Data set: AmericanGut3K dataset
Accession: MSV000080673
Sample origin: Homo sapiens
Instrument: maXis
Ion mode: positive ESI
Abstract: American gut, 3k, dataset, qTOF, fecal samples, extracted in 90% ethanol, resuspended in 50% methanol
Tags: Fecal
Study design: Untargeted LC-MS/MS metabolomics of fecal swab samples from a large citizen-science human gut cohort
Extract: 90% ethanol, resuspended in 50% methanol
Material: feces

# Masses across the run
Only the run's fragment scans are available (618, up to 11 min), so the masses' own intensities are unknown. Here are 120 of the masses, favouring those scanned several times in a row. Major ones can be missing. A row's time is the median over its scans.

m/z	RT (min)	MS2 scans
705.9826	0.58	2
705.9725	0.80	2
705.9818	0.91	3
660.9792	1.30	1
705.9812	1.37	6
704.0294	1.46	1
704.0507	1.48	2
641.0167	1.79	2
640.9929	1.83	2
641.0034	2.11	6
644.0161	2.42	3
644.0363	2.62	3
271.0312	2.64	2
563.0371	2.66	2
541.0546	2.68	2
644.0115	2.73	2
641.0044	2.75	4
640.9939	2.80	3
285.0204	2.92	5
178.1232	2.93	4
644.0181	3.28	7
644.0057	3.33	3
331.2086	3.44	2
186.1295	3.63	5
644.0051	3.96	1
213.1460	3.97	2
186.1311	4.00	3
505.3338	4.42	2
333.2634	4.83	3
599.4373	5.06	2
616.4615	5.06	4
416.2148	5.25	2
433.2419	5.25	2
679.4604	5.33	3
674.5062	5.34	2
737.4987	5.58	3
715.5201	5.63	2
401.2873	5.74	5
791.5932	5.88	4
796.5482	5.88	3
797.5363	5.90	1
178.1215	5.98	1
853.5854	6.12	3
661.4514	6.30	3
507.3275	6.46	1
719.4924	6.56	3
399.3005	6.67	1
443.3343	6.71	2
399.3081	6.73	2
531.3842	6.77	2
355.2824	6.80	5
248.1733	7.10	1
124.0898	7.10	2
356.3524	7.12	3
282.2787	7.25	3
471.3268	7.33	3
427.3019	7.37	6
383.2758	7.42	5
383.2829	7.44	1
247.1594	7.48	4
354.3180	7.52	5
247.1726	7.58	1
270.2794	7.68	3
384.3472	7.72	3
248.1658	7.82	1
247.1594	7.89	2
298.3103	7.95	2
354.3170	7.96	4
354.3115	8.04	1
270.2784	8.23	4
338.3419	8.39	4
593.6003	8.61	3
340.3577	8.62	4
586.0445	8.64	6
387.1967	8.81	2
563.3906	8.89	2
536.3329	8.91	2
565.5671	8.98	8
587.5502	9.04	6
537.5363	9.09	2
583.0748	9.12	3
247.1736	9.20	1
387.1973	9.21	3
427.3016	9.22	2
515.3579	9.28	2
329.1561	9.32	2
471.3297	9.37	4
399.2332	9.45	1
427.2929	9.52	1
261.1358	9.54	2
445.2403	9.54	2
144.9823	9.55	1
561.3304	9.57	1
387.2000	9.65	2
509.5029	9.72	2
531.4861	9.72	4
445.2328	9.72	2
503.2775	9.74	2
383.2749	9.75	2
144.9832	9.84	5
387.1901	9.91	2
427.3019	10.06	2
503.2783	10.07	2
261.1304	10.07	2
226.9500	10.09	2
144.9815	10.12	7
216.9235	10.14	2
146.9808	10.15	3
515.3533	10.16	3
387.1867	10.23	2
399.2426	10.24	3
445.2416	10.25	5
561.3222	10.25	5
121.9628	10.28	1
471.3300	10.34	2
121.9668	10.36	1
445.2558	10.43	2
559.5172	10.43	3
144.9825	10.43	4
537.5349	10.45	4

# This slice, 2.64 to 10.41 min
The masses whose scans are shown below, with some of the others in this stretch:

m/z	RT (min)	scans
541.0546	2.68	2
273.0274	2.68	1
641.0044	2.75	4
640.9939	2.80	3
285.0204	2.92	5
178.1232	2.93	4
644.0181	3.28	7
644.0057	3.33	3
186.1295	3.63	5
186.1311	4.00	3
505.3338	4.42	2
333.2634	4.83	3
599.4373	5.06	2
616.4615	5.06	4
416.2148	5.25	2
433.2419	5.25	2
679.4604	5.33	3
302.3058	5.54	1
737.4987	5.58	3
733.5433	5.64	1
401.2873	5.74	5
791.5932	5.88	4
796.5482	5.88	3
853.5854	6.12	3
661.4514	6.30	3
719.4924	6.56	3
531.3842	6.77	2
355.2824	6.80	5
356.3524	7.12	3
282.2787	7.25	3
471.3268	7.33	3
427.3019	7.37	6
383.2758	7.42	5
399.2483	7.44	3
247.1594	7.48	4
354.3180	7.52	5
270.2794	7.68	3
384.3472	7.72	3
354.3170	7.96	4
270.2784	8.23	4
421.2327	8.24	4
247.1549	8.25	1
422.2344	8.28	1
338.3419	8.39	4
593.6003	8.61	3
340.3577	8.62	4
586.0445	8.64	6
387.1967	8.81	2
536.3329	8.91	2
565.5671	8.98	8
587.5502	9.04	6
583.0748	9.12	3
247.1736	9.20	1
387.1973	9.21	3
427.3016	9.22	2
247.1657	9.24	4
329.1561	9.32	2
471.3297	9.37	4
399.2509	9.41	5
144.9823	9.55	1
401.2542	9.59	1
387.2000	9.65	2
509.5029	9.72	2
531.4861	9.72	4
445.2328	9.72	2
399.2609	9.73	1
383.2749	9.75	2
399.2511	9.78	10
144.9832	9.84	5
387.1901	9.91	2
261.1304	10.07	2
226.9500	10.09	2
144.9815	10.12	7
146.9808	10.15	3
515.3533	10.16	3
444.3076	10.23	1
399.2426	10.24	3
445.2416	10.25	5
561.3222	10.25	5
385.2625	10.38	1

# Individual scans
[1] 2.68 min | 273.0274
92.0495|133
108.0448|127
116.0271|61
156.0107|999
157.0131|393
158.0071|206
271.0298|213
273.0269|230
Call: By mass alone: 108.0448 C6H6NO+, 92.0495 C6H6N+.

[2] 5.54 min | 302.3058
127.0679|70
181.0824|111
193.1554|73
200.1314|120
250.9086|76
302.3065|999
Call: The ion is C18H40NO2+.

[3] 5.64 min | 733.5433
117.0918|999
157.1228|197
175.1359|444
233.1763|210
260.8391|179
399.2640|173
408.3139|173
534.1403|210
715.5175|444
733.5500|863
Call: By mass alone: 157.1228 C9H17O2+.

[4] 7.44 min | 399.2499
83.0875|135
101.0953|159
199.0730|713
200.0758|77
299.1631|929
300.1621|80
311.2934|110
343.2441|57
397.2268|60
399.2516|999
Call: [M+H]+ of C18H39O7P; probably Tri(butoxyethyl)phosphate, CCCCOCCOP(=O)(OCCOCCCC)OCCOCCCC or a near isomer. This scan alone may not settle the call.
Peak formulas, by exact mass:
  101.0953 C6H13O+
  199.0730 C6H16O5P+
  299.1631 C12H28O6P+
  399.2516 C18H40O7P+ precursor
Ranked candidates for C18H39O7P [M+H]+:
  Tri(butoxyethyl)phosphate, CCCCOCCOP(=O)(OCCOCCCC)OCCOCCCC: 40%
  tris[1-(2-methylpropoxy)ethyl] phosphate, CC(C)COC(C)OP(=O)(OC(C)OCC(C)C)OC(C)OCC(C)C: 11%
  tris(3-propoxypropyl) phosphate, CCCOCCCOP(=O)(OCCCOCCC)OCCCOCCC: 3%
  something else: 46%

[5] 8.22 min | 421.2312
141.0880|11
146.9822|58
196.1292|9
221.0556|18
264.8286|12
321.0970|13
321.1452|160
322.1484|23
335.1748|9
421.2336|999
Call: The ion is C18H39NaO7P+. This scan alone may not settle the call.

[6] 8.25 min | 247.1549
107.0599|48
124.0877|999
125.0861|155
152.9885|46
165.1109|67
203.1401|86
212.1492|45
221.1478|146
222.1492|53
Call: Tentative formulas, best first: C12H23O5+ 0.28; C13H19N4O+ 0.13.

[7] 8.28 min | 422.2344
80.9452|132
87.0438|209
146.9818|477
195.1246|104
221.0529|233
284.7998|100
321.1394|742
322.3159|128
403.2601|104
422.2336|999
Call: Best ion formula, uncertain: C18H39NaO7P+. What was isolated is the M+1 isotope of that ion.

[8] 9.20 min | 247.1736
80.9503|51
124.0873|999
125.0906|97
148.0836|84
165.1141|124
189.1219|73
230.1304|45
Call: Tentative formulas, best first: C13H27O2S+ 0.16.

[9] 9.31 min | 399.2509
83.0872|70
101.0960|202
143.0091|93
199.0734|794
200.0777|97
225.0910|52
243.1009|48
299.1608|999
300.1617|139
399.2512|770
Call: Likely Tri(butoxyethyl)phosphate, CCCCOCCOP(=O)(OCCOCCCC)OCCOCCCC (C18H39O7P, [M+H]+). Likely class: Organic phosphoric acids and derivatives. This scan alone may not settle the call.
Peak formulas, by exact mass:
  101.0960 C6H13O+ from *CCOCCCC
  143.0091 C2H8O5P+
  199.0734 C6H16O5P+
  299.1608 C12H28O6P+ from *OP(=O)(OCCOCCCC)OCCOCCCC
  399.2512 C18H40O7P+ precursor
Ranked candidates for C18H39O7P [M+H]+:
  Tri(butoxyethyl)phosphate, CCCCOCCOP(=O)(OCCOCCCC)OCCOCCCC: 89%
  something else: 11%

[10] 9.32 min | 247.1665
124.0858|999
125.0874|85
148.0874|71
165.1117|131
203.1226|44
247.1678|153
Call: Best ion formula, uncertain: C12H19N6+. This scan alone may not settle the call.
Peak formulas, by exact mass:
  124.0858 C6H10N3+
  148.0874 C8H10N3+ loss of C4H9N3
  247.1678 C12H19N6+ precursor

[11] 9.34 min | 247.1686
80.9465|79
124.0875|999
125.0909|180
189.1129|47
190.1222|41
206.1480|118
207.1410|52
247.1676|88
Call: Best ion formula, uncertain: C16H23O2+.

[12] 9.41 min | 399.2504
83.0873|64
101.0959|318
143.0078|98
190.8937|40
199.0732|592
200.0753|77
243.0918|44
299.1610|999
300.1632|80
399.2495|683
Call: Likely Tri(butoxyethyl)phosphate, CCCCOCCOP(=O)(OCCOCCCC)OCCOCCCC (C18H39O7P, [M+H]+). Likely class: Organic phosphoric acids and derivatives. This scan alone may not settle the call.
Peak formulas, by exact mass:
  101.0959 C6H13O+ from *CCOCCCC
  199.0732 C6H16O5P+
  299.1610 C12H28O6P+ from *OP(=O)(OCCOCCCC)OCCOCCCC
  399.2495 C18H40O7P+ precursor
Ranked candidates for C18H39O7P [M+H]+:
  Tri(butoxyethyl)phosphate, CCCCOCCOP(=O)(OCCOCCCC)OCCOCCCC: 89%
  something else: 11%

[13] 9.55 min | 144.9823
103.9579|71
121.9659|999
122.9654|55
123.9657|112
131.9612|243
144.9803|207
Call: Best ion formula, uncertain: C2H7ClO3P+. This scan alone may not settle the call. Some main peaks are unassigned, so the spectrum may be mixed.

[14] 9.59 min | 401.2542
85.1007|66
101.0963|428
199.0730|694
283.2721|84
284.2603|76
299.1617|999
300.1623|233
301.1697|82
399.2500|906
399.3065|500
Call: By mass alone: 101.0963 C6H13O+, 85.1007 C6H13+.

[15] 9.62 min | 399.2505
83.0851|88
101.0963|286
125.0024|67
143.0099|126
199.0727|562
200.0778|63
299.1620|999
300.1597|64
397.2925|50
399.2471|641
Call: Likely Tri(butoxyethyl)phosphate, CCCCOCCOP(=O)(OCCOCCCC)OCCOCCCC (C18H39O7P, [M+H]+). Likely class: Organic phosphoric acids and derivatives. This scan alone may not settle the call.
Peak formulas, by exact mass:
  83.0851 C6H11+
  101.0963 C6H13O+ from *CCOCCCC
  143.0099 C2H8O5P+
  199.0727 C6H16O5P+
  299.1620 C12H28O6P+ from *OP(=O)(OCCOCCCC)OCCOCCCC
  399.2471 C18H40O7P+ precursor
Ranked candidates for C18H39O7P [M+H]+:
  Tri(butoxyethyl)phosphate, CCCCOCCOP(=O)(OCCOCCCC)OCCOCCCC: 89%
  something else: 11%

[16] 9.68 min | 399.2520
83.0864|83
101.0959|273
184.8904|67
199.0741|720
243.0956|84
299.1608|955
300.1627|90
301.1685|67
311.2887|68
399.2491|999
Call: Likely Tri(butoxyethyl)phosphate, CCCCOCCOP(=O)(OCCOCCCC)OCCOCCCC (C18H39O7P, [M+H]+). Likely class: Organic phosphoric acids and derivatives. This scan alone may not settle the call.
Peak formulas, by exact mass:
  83.0864 C6H11+
  101.0959 C6H13O+ from *CCOCCCC
  299.1608 C12H28O6P+ from *OP(=O)(OCCOCCCC)OCCOCCCC
  399.2491 C18H40O7P+ precursor
Ranked candidates for C18H39O7P [M+H]+:
  Tri(butoxyethyl)phosphate, CCCCOCCOP(=O)(OCCOCCCC)OCCOCCCC: 89%
  something else: 11%

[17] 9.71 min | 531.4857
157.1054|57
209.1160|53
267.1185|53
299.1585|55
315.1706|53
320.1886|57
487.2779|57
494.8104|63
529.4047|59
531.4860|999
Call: Best ion formula, uncertain: C32H64N2NaO2+. This ion alone may not settle the call.

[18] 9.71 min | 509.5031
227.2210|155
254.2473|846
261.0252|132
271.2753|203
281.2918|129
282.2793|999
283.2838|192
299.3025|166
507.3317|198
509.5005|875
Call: Best ion formula, uncertain: C32H65N2O2+. This scan alone may not settle the call.
Peak formulas, by exact mass:
  254.2473 C16H32NO+
  271.2753 C16H35N2O+
  282.2793 C18H36NO+
  509.5005 C32H65N2O2+ precursor

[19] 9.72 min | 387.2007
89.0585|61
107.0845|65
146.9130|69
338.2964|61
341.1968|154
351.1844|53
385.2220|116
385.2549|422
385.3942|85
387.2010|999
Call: By mass alone: 107.0845 C8H11+, 89.0585 C4H9O2+.

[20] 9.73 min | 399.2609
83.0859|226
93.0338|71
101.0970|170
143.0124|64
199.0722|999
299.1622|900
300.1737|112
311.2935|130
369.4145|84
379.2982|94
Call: By mass alone: 93.0338 C6H5O+, 83.0859 C6H11+.

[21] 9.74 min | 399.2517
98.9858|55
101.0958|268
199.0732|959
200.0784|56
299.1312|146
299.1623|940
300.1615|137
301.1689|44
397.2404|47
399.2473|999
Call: Likely Tri(butoxyethyl)phosphate, CCCCOCCOP(=O)(OCCOCCCC)OCCOCCCC (C18H39O7P, [M+H]+). Likely class: Organic phosphoric acids and derivatives. This scan alone may not settle the call.
Peak formulas, by exact mass:
  101.0958 C6H13O+ from *CCOCCCC
  199.0732 C6H16O5P+
  299.1623 C12H28O6P+ from *OP(=O)(OCCOCCCC)OCCOCCCC
  399.2473 C18H40O7P+ precursor
Ranked candidates for C18H39O7P [M+H]+:
  Tri(butoxyethyl)phosphate, CCCCOCCOP(=O)(OCCOCCCC)OCCOCCCC: 89%
  something else: 11%

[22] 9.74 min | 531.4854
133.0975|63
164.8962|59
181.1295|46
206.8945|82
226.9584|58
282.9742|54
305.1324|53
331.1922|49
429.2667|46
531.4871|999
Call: Best ion formula, uncertain: C32H64N2NaO2+. This ion alone may not settle the call.

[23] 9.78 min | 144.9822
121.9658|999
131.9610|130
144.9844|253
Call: Reads as inorganic or metal-containing ion.

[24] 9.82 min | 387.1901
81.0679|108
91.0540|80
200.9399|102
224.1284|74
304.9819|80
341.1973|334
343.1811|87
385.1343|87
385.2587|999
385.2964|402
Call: Best ion formula, uncertain: C21H27N2O5+. This scan alone may not settle the call.

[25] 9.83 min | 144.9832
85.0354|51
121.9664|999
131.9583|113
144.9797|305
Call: Best ion formula, uncertain: C5H2N2NaS+. This scan alone may not settle the call. Some main peaks are unassigned, so the spectrum may be mixed.

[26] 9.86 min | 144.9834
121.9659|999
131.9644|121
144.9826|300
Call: Probably not a sample metabolite as such: chromium adduct ion, CrC2H7NO3+.

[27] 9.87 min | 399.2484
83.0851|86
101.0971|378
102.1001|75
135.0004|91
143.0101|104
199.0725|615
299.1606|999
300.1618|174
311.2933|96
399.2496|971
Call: Likely Tri(butoxyethyl)phosphate, CCCCOCCOP(=O)(OCCOCCCC)OCCOCCCC (C18H39O7P, [M+H]+). Likely class: Organic phosphoric acids and derivatives. This scan alone may not settle the call.
Peak formulas, by exact mass:
  83.0851 C6H11+
  143.0101 C2H8O5P+
  199.0725 C6H16O5P+
  299.1606 C12H28O6P+ from *OP(=O)(OCCOCCCC)OCCOCCCC
  399.2496 C18H40O7P+ precursor
Ranked candidates for C18H39O7P [M+H]+:
  Tri(butoxyethyl)phosphate, CCCCOCCOP(=O)(OCCOCCCC)OCCOCCCC: 87%
  something else: 13%

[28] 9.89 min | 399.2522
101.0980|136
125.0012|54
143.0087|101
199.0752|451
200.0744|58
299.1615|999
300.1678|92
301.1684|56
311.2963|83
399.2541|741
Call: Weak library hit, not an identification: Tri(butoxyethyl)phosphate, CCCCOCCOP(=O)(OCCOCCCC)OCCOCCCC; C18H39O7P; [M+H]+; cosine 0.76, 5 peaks.

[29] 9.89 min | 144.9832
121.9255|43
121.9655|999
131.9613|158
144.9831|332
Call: Best ion formula, uncertain: C5H2N2NaS+. This scan alone may not settle the call. Some main peaks are unassigned, so the spectrum may be mixed.

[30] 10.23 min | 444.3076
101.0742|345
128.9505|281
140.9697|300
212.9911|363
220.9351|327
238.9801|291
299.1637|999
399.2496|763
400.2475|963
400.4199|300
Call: Mass differences fit C2H7N to 399.2496.

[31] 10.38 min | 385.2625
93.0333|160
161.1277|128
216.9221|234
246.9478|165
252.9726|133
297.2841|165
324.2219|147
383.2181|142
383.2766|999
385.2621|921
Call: Best ion formula, uncertain: C27H33N2+. This scan alone may not settle the call. Some main peaks are unassigned, so the spectrum may be mixed.

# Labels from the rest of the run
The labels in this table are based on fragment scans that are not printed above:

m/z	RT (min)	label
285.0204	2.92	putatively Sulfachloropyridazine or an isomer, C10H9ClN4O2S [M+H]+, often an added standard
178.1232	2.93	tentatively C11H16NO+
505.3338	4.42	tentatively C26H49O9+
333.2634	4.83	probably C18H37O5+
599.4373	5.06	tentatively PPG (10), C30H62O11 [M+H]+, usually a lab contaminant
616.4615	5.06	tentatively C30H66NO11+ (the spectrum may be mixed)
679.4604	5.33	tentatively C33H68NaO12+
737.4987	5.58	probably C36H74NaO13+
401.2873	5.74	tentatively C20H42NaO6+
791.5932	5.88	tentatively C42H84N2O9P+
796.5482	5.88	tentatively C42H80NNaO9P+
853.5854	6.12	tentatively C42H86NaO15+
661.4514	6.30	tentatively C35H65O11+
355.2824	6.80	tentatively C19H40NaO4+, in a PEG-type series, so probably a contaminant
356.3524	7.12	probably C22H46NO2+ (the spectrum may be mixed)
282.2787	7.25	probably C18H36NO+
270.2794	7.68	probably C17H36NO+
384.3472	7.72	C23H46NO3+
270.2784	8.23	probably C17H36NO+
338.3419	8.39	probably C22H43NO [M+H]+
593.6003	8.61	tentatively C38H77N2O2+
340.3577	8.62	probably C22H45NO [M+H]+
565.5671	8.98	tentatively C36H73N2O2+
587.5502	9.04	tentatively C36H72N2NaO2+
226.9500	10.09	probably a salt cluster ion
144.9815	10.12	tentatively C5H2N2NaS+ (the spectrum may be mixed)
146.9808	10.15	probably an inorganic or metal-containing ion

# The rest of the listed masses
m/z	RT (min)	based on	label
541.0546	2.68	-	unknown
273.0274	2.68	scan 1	unknown
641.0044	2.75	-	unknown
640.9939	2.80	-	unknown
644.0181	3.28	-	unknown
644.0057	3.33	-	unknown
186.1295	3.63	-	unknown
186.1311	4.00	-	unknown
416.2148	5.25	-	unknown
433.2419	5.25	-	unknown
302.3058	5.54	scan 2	probably C18H40NO2+
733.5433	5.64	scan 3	unknown
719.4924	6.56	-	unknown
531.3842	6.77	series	likely an ethoxylated polymer, one of a series 44.026 Da apart in neutral mass
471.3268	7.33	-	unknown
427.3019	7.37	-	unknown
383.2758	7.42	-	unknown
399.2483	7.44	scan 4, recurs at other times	likely Tri(butoxyethyl)phosphate or an isomer, C18H39O7P [M+H]+, usually a lab contaminant (perhaps background, or a peak's tail)
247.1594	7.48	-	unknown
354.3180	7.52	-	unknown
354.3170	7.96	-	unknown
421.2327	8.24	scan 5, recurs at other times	probably C18H39NaO7P+ (perhaps background, or a peak's tail)
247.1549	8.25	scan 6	unknown
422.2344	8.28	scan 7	perhaps an isotope peak of C18H39NaO7P+
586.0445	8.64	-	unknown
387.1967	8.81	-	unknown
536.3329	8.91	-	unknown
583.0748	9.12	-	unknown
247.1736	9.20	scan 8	unknown
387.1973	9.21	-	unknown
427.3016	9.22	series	likely an ethoxylated polymer, one of a series 44.026 Da apart in neutral mass
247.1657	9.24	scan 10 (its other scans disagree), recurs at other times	tentatively C12H19N6+ (perhaps background, or a peak's tail)
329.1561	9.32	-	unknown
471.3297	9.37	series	likely an ethoxylated polymer, one of a series 44.026 Da apart in neutral mass
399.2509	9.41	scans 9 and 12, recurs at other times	likely Tri(butoxyethyl)phosphate, C18H39O7P [M+H]+, usually a lab contaminant (perhaps background, or a peak's tail)
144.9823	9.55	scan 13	tentatively C2H7ClO3P+ (the spectrum may be mixed)
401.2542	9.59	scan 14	unknown
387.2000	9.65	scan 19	unknown
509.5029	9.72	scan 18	tentatively C32H65N2O2+
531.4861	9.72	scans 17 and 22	tentatively C32H64N2NaO2+
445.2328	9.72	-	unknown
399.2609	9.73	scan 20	unknown
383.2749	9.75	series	likely an ethoxylated polymer, one of a series 44.026 Da apart in neutral mass
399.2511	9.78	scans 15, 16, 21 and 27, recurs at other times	likely Tri(butoxyethyl)phosphate, C18H39O7P [M+H]+, usually a lab contaminant (perhaps background, or a peak's tail)
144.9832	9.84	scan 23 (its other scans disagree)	probably an inorganic or metal-containing ion
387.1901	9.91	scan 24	tentatively C21H27N2O5+
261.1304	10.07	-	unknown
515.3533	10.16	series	likely an ethoxylated polymer, one of a series 44.026 Da apart in neutral mass
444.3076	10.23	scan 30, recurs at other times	unknown (perhaps background, or a peak's tail)
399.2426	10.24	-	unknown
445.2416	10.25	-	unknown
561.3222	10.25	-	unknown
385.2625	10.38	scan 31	tentatively C27H33N2+ (the spectrum may be mixed)